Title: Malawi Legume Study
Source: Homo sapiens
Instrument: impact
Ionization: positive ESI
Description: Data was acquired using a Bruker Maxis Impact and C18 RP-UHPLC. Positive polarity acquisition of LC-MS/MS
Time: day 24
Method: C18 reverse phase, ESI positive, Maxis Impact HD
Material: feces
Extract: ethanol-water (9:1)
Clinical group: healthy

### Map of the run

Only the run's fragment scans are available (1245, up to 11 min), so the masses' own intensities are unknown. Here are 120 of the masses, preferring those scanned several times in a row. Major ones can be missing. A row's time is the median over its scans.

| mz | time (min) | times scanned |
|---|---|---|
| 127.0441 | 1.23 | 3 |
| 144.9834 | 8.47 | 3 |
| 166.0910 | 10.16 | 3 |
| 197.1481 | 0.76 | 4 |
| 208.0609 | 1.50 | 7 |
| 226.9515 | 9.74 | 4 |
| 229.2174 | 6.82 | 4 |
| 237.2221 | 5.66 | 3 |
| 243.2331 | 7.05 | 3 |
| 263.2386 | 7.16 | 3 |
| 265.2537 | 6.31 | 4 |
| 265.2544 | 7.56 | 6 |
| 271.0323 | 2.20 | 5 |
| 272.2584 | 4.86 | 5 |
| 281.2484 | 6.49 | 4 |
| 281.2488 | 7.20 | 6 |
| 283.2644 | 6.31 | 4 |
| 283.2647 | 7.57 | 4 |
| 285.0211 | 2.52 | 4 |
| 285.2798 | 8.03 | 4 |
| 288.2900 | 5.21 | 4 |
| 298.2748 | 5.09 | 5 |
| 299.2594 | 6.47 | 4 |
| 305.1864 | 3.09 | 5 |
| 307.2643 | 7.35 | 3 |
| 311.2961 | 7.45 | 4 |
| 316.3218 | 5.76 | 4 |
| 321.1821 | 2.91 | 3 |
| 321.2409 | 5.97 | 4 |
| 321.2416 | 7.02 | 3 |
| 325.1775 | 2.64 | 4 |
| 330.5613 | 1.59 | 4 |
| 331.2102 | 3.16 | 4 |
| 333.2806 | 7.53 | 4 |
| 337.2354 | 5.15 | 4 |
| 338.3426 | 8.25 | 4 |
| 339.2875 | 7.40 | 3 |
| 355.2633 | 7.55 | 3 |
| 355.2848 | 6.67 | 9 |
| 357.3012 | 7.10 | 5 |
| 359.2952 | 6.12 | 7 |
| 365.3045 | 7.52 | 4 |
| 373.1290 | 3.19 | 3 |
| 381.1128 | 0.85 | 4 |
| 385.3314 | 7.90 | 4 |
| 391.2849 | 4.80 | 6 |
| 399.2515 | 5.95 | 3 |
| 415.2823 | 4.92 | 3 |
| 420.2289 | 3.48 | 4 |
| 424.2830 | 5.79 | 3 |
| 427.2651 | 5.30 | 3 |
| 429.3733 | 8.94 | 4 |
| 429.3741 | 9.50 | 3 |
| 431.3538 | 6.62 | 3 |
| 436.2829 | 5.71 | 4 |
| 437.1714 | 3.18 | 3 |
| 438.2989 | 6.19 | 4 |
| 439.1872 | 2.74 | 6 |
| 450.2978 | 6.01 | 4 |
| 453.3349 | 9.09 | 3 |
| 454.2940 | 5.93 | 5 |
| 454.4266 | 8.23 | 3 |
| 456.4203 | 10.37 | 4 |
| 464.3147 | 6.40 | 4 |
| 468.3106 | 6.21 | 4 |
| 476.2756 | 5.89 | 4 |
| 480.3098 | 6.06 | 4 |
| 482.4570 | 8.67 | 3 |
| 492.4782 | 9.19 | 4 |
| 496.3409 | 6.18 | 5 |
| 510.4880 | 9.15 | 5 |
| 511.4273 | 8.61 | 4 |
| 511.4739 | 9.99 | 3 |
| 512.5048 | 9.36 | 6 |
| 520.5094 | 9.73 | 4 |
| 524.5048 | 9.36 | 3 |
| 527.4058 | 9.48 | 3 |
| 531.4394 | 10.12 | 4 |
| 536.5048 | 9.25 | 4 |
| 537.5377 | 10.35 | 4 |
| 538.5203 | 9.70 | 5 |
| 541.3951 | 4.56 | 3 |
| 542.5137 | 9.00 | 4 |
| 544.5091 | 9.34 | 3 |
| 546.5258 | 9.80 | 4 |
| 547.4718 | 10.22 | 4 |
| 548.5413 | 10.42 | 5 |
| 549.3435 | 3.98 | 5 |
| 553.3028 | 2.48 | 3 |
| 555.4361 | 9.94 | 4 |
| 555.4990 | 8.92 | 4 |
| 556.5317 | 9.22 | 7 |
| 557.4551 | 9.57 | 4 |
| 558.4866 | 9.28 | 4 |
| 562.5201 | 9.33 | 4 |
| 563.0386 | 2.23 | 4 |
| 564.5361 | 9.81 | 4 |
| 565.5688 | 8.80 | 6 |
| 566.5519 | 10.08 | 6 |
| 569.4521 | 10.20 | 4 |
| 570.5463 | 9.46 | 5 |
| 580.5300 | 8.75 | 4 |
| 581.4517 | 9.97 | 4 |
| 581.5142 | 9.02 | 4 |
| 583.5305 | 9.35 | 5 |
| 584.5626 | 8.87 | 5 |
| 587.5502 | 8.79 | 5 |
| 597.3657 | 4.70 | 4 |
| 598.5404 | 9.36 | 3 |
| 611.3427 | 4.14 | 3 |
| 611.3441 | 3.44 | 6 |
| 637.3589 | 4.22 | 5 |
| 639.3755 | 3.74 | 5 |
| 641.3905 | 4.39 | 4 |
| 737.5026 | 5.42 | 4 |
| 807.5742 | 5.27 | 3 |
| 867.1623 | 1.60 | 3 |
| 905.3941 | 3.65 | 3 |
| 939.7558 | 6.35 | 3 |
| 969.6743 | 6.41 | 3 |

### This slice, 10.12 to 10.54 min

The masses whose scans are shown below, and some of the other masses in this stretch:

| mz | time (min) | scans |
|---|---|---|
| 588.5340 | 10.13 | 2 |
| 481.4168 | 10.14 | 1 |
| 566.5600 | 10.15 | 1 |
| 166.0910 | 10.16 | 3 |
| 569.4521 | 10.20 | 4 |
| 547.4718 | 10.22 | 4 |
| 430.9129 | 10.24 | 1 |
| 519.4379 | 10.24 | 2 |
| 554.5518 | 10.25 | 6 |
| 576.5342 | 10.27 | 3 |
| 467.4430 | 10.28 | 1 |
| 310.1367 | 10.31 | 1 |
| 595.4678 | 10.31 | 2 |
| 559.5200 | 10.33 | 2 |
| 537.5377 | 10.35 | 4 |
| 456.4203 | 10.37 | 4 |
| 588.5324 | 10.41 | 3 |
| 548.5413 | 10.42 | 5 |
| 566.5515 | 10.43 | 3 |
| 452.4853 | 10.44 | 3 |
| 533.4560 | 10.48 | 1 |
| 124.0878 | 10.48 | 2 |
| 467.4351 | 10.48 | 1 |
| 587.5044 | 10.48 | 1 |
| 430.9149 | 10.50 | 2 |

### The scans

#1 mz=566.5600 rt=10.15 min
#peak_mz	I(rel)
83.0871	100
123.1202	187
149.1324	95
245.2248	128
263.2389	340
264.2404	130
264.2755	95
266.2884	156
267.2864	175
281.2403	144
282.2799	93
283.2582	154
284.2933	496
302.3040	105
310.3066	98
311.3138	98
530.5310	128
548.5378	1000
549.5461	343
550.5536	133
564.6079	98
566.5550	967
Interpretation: Fragments with one fitting formula: 149.1324 C11H17+.

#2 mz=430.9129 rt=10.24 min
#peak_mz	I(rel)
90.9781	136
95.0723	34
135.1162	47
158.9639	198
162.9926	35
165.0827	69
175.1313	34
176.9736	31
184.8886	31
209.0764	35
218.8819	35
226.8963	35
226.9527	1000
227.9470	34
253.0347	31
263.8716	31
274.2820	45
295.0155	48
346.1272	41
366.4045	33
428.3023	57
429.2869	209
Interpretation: Likely salt cluster ion. This scan alone may not settle the call.

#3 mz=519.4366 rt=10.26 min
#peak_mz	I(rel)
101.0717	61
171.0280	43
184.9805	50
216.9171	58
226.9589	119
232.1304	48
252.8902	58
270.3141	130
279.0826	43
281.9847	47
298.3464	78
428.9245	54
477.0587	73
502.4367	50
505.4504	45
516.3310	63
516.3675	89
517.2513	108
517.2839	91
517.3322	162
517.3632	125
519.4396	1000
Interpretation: Fragments with one fitting formula: 101.0717 C4H9N2O+.

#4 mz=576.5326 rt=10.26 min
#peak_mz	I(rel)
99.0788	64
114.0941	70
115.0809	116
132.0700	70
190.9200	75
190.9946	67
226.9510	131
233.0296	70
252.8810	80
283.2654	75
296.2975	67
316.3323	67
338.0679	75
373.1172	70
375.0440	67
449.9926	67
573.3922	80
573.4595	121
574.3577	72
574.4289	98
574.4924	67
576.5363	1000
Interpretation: Tentative composition C35H71NNaO3+. Another ion of the same compound would help confirm this.

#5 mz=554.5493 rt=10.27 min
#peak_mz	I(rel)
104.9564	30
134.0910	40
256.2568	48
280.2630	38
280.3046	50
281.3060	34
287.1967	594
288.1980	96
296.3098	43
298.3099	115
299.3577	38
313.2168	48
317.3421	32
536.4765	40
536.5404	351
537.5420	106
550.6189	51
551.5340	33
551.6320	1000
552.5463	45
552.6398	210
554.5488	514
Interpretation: Tentative composition C35H72NO3+. This scan alone may not settle the call. Much of the strong signal is not assigned to this ion.

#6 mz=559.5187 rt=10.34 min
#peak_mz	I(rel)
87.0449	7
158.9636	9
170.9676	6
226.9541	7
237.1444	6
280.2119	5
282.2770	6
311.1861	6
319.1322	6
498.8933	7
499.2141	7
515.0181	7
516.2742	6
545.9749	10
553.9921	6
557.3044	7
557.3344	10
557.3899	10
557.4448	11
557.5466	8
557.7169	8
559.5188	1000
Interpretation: Tentative composition C34H68N2NaO2+. Another ion of the same compound would help confirm this.

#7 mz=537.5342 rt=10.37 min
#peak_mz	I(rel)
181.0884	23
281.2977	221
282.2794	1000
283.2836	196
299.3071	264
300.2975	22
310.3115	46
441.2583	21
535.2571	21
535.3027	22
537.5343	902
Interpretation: Tentatively N-[2-(hexadecanoylamino)ethyl]hexadecanamide, CCCCCCCCCCCCCCCC(=O)NCCNC(=O)CCCCCCCCCCCCCCC or a related isomer (C34H68N2O2, [M+H]+).
Peak assignments: 281.2977 C18H37N2+; 282.2794 C18H36NO+; 299.3071 C18H39N2O+; 310.3115 C20H40NO+; 537.5343 precursor

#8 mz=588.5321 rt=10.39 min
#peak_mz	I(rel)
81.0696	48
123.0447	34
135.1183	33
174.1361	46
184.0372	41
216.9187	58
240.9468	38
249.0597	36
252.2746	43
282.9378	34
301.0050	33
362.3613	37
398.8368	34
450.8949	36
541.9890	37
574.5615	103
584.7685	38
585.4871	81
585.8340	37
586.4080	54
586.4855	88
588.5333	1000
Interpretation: Fragments with one fitting formula: 123.0447 C7H7O2+, 81.0696 C6H9+.

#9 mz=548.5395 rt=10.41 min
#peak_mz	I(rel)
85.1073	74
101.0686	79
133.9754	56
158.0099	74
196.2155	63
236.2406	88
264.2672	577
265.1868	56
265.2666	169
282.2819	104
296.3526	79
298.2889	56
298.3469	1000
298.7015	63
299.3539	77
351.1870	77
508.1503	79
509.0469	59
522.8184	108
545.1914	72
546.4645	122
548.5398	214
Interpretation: Tentative composition C36H70NO2+. This scan alone may not settle the call.

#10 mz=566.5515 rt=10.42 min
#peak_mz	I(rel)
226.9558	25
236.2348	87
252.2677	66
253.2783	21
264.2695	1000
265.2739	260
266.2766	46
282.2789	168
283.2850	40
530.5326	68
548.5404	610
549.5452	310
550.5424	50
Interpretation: [M+H]+ of Cer 18:1;O2/18:0, C36H71NO3 (rule-based lipid annotation).
Peak assignments: 264.2695 C18H34N+; 282.2789 C18H36NO+; 530.5326 C36H68NO+ loss of 2 H2O; 548.5404 C36H70NO2+ loss of H2O

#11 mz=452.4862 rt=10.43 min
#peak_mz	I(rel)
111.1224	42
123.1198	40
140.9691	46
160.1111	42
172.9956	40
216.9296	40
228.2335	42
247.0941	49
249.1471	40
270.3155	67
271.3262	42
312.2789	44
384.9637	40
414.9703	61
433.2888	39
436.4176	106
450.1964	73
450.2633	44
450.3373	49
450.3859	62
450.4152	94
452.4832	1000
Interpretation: Tentative composition C30H62NO+. This scan alone may not settle the call.

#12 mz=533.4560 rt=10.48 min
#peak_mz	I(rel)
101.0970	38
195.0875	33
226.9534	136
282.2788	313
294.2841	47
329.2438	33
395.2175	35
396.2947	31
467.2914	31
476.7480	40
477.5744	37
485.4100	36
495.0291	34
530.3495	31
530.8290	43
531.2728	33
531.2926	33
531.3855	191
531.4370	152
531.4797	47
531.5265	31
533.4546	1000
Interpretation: Tentative composition C29H61N2O6+. This scan alone may not settle the call.

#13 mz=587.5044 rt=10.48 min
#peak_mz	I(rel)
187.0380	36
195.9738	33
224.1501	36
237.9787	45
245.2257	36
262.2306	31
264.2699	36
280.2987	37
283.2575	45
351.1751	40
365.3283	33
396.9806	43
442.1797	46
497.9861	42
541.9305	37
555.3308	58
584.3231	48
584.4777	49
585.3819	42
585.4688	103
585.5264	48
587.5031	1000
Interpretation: Tentative composition C36H68NaO4+. Another ion of the same compound would help confirm this.

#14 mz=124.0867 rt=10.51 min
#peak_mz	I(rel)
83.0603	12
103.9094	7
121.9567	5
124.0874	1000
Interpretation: Tentative composition C6H10N3+.

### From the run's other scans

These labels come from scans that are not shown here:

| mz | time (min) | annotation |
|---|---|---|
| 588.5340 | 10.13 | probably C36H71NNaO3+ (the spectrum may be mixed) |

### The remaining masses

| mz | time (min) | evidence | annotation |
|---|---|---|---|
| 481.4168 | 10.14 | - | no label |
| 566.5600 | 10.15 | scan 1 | no label |
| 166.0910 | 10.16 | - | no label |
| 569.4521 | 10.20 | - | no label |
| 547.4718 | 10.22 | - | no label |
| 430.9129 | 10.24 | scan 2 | probably a salt cluster ion |
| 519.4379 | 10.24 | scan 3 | no label |
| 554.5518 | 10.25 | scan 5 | tentatively C35H72NO3+ (the spectrum may be mixed) |
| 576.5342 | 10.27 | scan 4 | tentatively C35H71NNaO3+ |
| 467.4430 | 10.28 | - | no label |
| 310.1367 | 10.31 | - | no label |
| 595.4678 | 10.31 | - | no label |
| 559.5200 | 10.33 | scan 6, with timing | probably [M+Na]+ of the molecule that gives 537.5377 (tentatively N-[2-(hexadecanoylamino)ethyl]hexadecanamide or an isomer), usually a lab contaminant |
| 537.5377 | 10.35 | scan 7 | tentatively N-[2-(hexadecanoylamino)ethyl]hexadecanamide or an isomer, C34H68N2O2 [M+H]+, usually a lab contaminant |
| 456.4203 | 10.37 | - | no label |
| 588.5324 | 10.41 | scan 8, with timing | probably [M+Na]+ of the molecule that gives 566.5515 (Cer 18:1;O2/18:0) |
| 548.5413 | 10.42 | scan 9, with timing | probably [M+H-H2O]+ of the molecule that gives 566.5515 (Cer 18:1;O2/18:0) |
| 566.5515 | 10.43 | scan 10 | Cer 18:1;O2/18:0, C36H71NO3 [M+H]+ |
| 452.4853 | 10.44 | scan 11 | tentatively C30H62NO+ |
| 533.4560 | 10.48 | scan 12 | tentatively C29H61N2O6+ |
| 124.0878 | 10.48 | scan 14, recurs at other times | tentatively C6H10N3+ (perhaps background, or a peak's tail) |
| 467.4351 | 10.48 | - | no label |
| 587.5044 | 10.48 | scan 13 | tentatively C36H68NaO4+ |
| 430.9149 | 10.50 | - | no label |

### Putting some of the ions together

- At 10.35 min, 2 masses probably come from one molecule, tentatively N-[2-(hexadecanoylamino)ethyl]hexadecanamide or an isomer (C34H68N2O2), usually a lab contaminant: 537.5377 [M+H]+ and 559.5200 [M+Na]+.
- At 10.43 min, 3 masses probably come from one molecule, Cer 18:1;O2/18:0 (C36H71NO3): 566.5515 [M+H]+, 588.5324 [M+Na]+ and 548.5413 [M+H-H2O]+.